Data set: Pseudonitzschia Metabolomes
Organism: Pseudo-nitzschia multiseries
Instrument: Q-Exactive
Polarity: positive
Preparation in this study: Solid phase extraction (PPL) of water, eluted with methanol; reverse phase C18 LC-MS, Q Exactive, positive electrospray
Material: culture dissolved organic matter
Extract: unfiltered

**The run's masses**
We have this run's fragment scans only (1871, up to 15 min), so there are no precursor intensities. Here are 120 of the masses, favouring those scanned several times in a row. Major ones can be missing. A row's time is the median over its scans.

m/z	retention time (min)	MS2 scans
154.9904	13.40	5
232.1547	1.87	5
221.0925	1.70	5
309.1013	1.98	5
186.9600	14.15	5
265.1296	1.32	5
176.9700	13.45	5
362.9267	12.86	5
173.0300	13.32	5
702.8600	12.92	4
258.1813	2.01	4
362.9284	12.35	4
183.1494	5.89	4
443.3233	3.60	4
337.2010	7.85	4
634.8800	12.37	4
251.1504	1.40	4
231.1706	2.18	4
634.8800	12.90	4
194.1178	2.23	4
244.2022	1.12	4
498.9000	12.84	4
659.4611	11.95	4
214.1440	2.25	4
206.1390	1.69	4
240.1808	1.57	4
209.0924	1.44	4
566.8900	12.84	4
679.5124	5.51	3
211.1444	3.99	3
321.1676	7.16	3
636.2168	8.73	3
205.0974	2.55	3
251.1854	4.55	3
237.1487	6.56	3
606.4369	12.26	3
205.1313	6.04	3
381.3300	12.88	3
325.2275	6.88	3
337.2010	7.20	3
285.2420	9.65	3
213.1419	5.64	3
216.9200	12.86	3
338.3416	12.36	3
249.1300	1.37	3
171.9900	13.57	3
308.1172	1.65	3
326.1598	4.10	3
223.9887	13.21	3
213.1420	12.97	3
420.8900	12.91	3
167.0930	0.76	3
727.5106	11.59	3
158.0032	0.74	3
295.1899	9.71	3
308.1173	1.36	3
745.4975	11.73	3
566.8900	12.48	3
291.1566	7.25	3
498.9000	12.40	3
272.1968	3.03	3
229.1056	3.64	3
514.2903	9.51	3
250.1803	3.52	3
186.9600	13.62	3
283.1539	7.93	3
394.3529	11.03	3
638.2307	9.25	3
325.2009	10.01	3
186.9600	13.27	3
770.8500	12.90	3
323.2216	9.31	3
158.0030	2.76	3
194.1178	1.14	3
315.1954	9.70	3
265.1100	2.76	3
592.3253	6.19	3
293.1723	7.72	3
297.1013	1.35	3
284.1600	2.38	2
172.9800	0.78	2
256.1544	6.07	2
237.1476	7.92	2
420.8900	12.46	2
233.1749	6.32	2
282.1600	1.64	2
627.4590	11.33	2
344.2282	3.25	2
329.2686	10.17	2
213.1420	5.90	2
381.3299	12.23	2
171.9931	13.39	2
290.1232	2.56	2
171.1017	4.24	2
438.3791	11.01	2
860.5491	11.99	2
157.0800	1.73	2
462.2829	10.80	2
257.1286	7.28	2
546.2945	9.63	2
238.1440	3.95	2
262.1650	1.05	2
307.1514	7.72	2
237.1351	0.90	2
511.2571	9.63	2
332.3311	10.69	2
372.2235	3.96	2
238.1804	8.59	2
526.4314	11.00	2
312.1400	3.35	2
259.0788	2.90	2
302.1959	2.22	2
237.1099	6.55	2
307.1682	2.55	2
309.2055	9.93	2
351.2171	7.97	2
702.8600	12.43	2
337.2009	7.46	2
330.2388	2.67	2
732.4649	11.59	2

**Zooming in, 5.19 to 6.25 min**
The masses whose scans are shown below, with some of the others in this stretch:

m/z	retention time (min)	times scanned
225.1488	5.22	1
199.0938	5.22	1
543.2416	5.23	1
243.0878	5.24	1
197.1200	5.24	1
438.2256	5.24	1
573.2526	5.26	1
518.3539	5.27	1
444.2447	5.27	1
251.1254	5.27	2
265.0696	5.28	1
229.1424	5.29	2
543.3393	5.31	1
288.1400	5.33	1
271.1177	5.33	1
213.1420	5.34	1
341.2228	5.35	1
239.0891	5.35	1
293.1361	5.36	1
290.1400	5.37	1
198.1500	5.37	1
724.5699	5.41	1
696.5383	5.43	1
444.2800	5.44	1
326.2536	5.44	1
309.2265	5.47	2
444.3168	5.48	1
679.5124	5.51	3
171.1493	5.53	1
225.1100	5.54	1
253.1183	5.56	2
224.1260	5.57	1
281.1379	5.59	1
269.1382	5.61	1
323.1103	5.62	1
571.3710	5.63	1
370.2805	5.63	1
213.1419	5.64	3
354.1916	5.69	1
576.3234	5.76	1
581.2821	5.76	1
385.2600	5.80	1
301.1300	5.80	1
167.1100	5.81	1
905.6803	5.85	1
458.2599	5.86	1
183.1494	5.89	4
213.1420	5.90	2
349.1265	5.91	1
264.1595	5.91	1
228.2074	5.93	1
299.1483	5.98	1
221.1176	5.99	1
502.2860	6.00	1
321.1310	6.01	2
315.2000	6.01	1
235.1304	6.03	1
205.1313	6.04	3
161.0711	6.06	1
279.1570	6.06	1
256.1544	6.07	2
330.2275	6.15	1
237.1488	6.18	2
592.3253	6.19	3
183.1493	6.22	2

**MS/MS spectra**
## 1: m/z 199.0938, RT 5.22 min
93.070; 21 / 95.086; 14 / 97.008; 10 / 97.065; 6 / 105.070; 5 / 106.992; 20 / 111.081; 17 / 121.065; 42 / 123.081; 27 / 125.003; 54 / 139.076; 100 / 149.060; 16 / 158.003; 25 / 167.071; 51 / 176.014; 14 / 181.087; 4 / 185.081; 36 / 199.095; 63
Ion formula probably C8H16NaO4+. Another ion of the same compound would help confirm this.

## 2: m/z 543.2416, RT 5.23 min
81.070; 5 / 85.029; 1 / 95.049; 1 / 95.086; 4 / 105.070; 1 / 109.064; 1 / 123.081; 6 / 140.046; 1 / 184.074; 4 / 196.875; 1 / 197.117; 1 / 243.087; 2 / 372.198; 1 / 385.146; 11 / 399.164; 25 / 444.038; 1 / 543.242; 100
By mass alone: 123.081 C8H11O+, 95.086 C7H11+, 81.070 C6H9+.

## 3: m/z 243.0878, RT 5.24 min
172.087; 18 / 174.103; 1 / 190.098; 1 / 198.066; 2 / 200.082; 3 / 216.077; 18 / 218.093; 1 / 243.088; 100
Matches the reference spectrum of lumichrome. Formula C12H10N4O2, ion [M+H]+, structure c12nc3cc(C)c(C)cc3nc1[nH]c(=O)[nH]c2=O.
Assigned peaks:
  243.088: precursor
  216.077: C11H10N3O2+
  200.082: C11H10N3O+
  198.066: C11H8N3O+
  172.087: C10H10N3+

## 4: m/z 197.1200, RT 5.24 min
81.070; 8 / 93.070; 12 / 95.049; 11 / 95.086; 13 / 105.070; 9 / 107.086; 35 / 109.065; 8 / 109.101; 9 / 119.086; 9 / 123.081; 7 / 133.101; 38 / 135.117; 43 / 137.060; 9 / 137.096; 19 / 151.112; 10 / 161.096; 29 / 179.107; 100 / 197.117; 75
Likely formula C11H16O3 ([M+H]+, ion C11H17O3+).
Structure candidates for C11H16O3 [M+H]+, most likely first:
  Loliolide, CC1(C)CC(O)CC2(C)OC(=O)C=C12: 0.29
  not listed: 0.71
Assigned peaks:
  197.117: precursor
  179.107: C11H15O2+
  161.096: C11H13O+
  151.112: C10H15O+
  137.096: C9H13O+
  137.060: C8H9O2+
  135.117: C10H15+
  133.101: C10H13+
  123.081: C8H11O+
  119.086: C9H11+
  109.101: C8H13+
  109.065: C7H9O+
  107.086: C8H11+
  105.070: C8H9+
  95.086: C7H11+
  95.049: C6H7O+
  93.070: C7H9+
  81.070: C6H9+

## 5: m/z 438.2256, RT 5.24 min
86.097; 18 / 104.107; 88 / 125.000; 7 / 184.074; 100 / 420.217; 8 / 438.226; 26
Likely formula C19H36NO8P ([M+H]+, ion C19H37NO8P+).
Assigned peaks:
  438.226: precursor
  184.074: C5H15NO4P+
  125.000: C2H6O4P+
  104.107: C5H14NO+
  86.097: C5H12N+

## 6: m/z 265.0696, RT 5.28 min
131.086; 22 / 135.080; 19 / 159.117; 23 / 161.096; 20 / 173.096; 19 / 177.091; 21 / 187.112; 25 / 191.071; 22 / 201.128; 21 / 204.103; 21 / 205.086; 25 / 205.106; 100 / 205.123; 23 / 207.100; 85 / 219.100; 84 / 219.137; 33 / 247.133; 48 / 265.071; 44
Elutes with scan 3, and the two masses fit one molecule, C12H10N4O2, as [M+H]+ there and [M+Na]+ here. The ion is then C12H10N4NaO2+.

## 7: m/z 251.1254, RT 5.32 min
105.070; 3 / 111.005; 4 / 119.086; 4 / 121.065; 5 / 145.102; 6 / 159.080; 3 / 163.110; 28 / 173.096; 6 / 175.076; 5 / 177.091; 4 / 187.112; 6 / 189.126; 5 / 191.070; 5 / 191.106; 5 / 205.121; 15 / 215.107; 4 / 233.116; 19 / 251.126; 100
Likely formula C12H20O4 ([M+Na]+, ion C12H20NaO4+).
Assigned peaks:
  251.126: precursor
  205.121: C11H18NaO2+
  191.106: C12H15O2+
  189.126: C11H18NaO+
  177.091: C11H13O2+
  173.096: C12H13O+
  163.110: C9H16NaO+
  159.080: C11H11O+
  145.102: C11H13+
  121.065: C8H9O+
  119.086: C9H11+
  111.005: C3H4NaO3+
  105.070: C8H9+

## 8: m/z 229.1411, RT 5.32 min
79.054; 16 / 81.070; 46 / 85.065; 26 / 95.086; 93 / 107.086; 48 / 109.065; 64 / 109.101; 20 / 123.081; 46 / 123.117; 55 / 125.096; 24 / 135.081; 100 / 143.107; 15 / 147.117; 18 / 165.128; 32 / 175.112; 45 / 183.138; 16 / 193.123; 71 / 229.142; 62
Composition C10H22NaO4+; not identified further. Another ion of the same compound would help confirm this.
Assigned peaks:
  229.142: precursor
  143.107: C8H15O2+
  125.096: C8H13O+
  123.117: C9H15+
  123.081: C8H11O+
  109.101: C8H13+
  109.065: C7H9O+
  107.086: C8H11+
  95.086: C7H11+
  85.065: C5H9O+
  81.070: C6H9+
  79.054: C6H7+

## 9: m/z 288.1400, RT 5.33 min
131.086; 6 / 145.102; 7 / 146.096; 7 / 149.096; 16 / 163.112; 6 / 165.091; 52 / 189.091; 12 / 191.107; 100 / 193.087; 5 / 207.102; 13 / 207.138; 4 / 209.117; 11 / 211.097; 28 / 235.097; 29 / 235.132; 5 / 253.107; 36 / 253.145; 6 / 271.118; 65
By mass alone: 163.112 C11H15O+, 146.096 C10H12N+, 131.086 C10H11+.

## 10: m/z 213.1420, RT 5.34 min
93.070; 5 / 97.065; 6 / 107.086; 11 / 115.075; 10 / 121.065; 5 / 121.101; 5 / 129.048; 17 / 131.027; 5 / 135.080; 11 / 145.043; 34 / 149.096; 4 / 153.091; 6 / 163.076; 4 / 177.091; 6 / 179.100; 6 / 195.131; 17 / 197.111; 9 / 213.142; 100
Precursor loses H2O to 195.131. By mass alone: 121.101 C9H13+, 107.086 C8H11+, 93.070 C7H9+.

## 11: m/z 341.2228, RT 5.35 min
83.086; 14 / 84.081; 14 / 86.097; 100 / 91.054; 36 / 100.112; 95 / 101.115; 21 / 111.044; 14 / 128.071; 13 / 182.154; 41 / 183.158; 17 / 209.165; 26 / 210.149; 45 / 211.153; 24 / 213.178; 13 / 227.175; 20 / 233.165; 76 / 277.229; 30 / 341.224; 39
Likely formula C21H28N2O2 ([M+H]+, ion C21H29N2O2+). This scan alone may not settle the call.
Assigned peaks:
  341.224: precursor
  233.165: C14H21N2O+
  227.175: C12H23N2O2+
  210.149: C12H20NO2+
  209.165: C12H21N2O+
  182.154: C11H20NO+
  128.071: C6H10NO2+
  111.044: C6H7O2+
  100.112: C6H14N+
  91.054: C7H7+
  86.097: C5H12N+
  84.081: C5H10N+
  83.086: C6H11+

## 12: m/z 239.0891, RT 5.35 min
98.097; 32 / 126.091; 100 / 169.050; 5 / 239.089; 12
Composition C10H16NaO5+; not identified further. Another ion of the same compound would help confirm this. Much of the strong signal is not assigned to this ion.

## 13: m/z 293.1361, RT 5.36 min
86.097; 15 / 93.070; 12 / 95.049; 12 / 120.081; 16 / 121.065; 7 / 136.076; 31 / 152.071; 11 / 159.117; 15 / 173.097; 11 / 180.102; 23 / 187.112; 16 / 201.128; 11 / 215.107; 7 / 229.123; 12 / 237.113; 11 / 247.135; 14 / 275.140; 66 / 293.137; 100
By mass alone: 136.076 C8H10NO+, 121.065 C8H9O+, 120.081 C8H10N+, 95.049 C6H7O+, 93.070 C7H9+, 86.097 C5H12N+.

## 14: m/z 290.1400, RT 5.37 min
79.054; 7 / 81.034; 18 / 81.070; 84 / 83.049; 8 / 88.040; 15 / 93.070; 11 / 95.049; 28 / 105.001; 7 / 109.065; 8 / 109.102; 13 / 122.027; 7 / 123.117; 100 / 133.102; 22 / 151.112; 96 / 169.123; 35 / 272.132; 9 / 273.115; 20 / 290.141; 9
Candidate ion formulas, none certain: C11H25NNaO4S+ 0.39. By mass alone: 169.123 C10H17O2+, 151.112 C10H15O+, 133.102 C10H13+, 123.117 C9H15+, 109.102 C8H13+, 109.065 C7H9O+, 95.049 C6H7O+, 93.070 C7H9+, 88.040 C3H6NO2+, 83.049 C5H7O+, 81.070 C6H9+, 81.034 C5H5O+, 79.054 C6H7+.

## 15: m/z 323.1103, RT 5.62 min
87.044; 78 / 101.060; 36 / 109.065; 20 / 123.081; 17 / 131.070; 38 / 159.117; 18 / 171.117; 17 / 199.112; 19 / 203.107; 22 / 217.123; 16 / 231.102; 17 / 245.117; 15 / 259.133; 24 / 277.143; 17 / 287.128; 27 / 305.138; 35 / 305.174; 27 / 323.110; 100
Candidate ion formulas, none certain: C14H20NaO7+ 0.09. By mass alone: 171.117 C13H15+, 159.117 C12H15+, 131.070 C6H11O3+, 123.081 C8H11O+, 109.065 C7H9O+, 101.060 C5H9O2+, 87.044 C4H7O2+.

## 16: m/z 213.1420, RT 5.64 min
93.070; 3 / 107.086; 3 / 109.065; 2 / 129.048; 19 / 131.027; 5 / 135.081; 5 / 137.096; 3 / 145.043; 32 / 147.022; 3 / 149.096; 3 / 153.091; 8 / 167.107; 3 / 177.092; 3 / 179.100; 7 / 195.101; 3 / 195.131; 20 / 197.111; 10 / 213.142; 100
Precursor loses H2O to 195.131. By mass alone: 107.086 C8H11+, 93.070 C7H9+.

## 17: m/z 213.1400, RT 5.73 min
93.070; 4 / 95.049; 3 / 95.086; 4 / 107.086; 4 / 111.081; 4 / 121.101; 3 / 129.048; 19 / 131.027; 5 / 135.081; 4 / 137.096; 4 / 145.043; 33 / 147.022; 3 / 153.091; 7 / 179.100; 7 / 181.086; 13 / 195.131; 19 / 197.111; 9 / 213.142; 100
By mass alone: 121.101 C9H13+, 107.086 C8H11+, 95.086 C7H11+, 93.070 C7H9+.

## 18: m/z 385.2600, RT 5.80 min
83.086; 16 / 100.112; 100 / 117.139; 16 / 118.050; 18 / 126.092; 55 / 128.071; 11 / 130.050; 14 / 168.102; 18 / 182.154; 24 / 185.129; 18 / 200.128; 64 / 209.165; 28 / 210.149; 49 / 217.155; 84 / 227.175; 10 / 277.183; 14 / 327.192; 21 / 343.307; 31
By mass alone: 168.102 C9H14NO2+, 130.050 C5H8NO3+, 128.071 C6H10NO2+, 126.092 C7H12NO+, 118.050 C4H8NO3+, 117.139 C6H17N2+, 100.112 C6H14N+, 83.086 C6H11+.

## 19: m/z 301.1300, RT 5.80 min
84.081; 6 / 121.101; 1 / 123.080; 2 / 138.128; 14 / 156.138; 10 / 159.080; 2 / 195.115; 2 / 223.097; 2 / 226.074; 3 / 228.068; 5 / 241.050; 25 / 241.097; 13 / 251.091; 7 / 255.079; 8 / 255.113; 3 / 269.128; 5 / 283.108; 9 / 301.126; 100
By mass alone: 156.138 C9H18NO+, 138.128 C9H16N+, 123.080 C8H11O+, 121.101 C9H13+, 84.081 C5H10N+.

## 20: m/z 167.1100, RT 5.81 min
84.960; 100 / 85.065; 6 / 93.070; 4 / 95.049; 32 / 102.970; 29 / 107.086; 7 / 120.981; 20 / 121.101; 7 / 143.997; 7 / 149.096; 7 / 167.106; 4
No confident match or formula.

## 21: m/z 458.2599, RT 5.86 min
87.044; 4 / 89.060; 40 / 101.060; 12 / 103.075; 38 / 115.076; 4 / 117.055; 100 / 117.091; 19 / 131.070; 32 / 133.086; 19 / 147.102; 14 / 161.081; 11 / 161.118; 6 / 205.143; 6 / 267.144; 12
Likely formula C19H36O11 ([M+NH4]+, ion C19H40NO11+). Likely class: Carboxylic acids and derivatives.
Structure candidates, most likely first:
  NOCCOCCOCCOCCOCCOCCOCCOCCOCCC(=O)O as [M+H]+: 0.11
  COC(=O)CCOCCOCCOCCOCCOCCOCCOCC(=O)OC as [M+NH4]+: 0.04
  not listed: 0.85
Assigned peaks:
  267.144: C11H23O7+
  205.143: C10H21O4+
  161.118: C8H17O3+
  161.081: C7H13O4+
  147.102: C7H15O3+
  133.086: C6H13O3+
  131.070: C6H11O3+
  117.091: C6H13O2+
  117.055: C5H9O3+
  115.076: C6H11O2+
  103.075: C5H11O2+
  101.060: C5H9O2+
  89.060: C4H9O2+
  87.044: C4H7O2+

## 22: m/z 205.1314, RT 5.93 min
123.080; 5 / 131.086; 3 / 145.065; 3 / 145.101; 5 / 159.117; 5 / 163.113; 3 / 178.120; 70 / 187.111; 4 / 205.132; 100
Ion formula probably C10H18N2NaO+.
Assigned peaks:
  205.132: precursor
  178.120: C9H17NNaO+
  131.086: C10H11+
  123.080: C8H11O+

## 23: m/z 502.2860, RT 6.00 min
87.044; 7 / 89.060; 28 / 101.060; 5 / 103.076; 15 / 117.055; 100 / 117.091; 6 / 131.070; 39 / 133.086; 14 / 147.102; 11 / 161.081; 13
[M+NH4]+ of C21H40O12; a weak lead is COC(=O)CCOCCOCCOCCOCCOCCOCCOCCOCC(=O)OC or something close to it.
Structure candidates for C21H40O12 [M+NH4]+, most likely first:
  COC(=O)CCOCCOCCOCCOCCOCCOCCOCCOCC(=O)OC: 0.41
  CC(=O)OCCOCCOCCOCCOCCOCCOCCOCCOCCC(=O)O: 0.09
  COC(=O)COCCOCCOCCOCCOCCOCCOCCOCCOC(C)=O: 0.06
  not listed: 0.44
Assigned peaks:
  161.081: C7H13O4+
  147.102: C7H15O3+
  133.086: C6H13O3+
  131.070: C6H11O3+
  117.091: C6H13O2+
  117.055: C5H9O3+
  103.076: C5H11O2+
  101.060: C5H9O2+
  89.060: C4H9O2+
  87.044: C4H7O2+

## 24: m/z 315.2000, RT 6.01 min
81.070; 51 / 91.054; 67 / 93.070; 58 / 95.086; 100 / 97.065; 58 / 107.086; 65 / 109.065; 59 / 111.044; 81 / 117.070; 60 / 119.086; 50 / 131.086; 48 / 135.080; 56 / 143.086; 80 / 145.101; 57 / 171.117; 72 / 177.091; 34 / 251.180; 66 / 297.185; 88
By mass alone: 111.044 C6H7O2+, 109.065 C7H9O+, 107.086 C8H11+, 97.065 C6H9O+, 95.086 C7H11+, 93.070 C7H9+, 91.054 C7H7+, 81.070 C6H9+.

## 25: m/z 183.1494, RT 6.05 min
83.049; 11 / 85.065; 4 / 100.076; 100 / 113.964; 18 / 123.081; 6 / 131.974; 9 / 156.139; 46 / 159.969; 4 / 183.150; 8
Likely formula C10H18N2O ([M+H]+, ion C10H19N2O+).
Assigned peaks:
  183.150: precursor
  156.139: C9H18NO+
  123.081: C8H11O+
  100.076: C5H10NO+
  85.065: C5H9O+
  83.049: C5H7O+

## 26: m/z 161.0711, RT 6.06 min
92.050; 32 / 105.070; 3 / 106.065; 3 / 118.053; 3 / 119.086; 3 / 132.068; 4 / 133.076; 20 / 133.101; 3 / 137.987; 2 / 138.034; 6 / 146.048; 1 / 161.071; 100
Likely formula C9H8N2O ([M+H]+, ion C9H9N2O+).
Assigned peaks:
  161.071: precursor
  133.076: C8H9N2+
  132.068: C8H8N2+•
  118.053: C7H6N2+•
  106.065: C7H8N+
  105.070: C8H9+
  92.050: C6H6N+

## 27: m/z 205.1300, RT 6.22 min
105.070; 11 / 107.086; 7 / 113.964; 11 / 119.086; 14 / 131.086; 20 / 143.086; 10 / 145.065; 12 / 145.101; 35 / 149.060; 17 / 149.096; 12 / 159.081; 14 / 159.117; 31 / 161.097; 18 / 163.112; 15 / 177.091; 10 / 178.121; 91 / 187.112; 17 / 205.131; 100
By mass alone: 107.086 C8H11+.

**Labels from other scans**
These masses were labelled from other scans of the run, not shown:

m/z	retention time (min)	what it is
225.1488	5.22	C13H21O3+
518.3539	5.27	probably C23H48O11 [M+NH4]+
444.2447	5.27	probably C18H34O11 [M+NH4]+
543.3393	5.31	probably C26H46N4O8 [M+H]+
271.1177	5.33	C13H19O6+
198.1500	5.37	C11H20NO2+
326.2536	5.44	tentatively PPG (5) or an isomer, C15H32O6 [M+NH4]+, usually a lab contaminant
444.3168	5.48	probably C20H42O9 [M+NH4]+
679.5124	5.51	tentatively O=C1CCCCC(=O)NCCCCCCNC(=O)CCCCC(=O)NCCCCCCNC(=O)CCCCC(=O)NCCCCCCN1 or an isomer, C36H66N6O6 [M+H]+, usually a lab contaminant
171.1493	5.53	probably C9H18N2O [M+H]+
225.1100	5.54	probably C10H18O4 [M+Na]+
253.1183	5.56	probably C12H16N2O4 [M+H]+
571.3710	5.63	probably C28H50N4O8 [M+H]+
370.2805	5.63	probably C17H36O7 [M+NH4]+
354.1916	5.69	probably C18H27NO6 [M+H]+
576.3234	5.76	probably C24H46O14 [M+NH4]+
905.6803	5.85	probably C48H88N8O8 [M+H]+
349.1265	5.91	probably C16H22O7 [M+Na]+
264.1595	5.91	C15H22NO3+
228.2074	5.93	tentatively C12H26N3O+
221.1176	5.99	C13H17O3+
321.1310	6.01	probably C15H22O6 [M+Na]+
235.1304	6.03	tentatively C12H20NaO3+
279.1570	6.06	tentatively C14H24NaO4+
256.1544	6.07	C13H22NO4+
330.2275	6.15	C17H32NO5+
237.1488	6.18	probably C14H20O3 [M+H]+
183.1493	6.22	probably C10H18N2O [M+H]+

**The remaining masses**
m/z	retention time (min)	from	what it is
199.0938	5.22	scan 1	tentatively C8H16NaO4+
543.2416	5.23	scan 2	not assigned
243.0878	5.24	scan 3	putatively lumichrome, C12H10N4O2 [M+H]+
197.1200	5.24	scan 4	probably C11H16O3 [M+H]+
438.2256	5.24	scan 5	probably C19H36NO8P [M+H]+
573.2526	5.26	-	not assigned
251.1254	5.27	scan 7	probably C12H20O4 [M+Na]+
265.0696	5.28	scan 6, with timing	probably [M+Na]+ of the molecule that gives 243.0878 (putatively lumichrome)
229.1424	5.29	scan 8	probably C10H22NaO4+
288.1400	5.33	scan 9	not assigned
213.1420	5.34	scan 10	not assigned
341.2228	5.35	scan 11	probably C21H28N2O2 [M+H]+
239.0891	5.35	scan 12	probably C10H16NaO5+ (the spectrum may be mixed)
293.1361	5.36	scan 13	not assigned
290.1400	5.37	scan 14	not assigned
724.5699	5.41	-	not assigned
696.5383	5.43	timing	probably [M+NH4]+ of the molecule that gives 679.5124 (C36H66N6O6), usually a lab contaminant
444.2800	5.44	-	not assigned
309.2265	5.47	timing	probably [M+H]+ of the molecule that gives 326.2536 (tentatively PPG (5) or an isomer), usually a lab contaminant
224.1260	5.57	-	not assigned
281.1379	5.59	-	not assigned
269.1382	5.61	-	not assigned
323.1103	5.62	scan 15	not assigned
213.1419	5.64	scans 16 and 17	not assigned
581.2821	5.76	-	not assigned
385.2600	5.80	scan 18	not assigned
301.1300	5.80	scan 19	not assigned
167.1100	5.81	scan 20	not assigned
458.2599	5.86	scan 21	probably C19H36O11 [M+NH4]+
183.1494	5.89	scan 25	probably C10H18N2O [M+H]+
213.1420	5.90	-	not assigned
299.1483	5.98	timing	probably [M+H]+ of the molecule that gives 321.1310 (C15H22O6)
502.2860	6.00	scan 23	tentatively COC(=O)CCOCCOCCOCCOCCOCCOCCOCCOCC(=O)OC or an isomer, C21H40O12 [M+NH4]+, usually a lab contaminant
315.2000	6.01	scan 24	not assigned
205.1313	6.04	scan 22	tentatively C10H18N2NaO+
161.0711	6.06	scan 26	probably C9H8N2O [M+H]+
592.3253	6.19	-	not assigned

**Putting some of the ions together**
- At 5.24 min, 2 masses probably come from one molecule, putatively lumichrome (C12H10N4O2): 243.0878 [M+H]+ and 265.0696 [M+Na]+.
- At 5.44 min, 2 masses probably come from one molecule, tentatively PPG (5) or an isomer (C15H32O6), usually a lab contaminant: 326.2536 [M+NH4]+ and 309.2265 [M+H]+.
- At 5.51 min, 2 masses probably come from one molecule, tentatively O=C1CCCCC(=O)NCCCCCCNC(=O)CCCCC(=O)NCCCCCCNC(=O)CCCCC(=O)NCCCCCCN1 or an isomer (C36H66N6O6), usually a lab contaminant: 679.5124 [M+H]+ and 696.5383 [M+NH4]+.
- At 6.01 min, 2 masses probably come from one molecule, C15H22O6: 321.1310 [M+Na]+ and 299.1483 [M+H]+.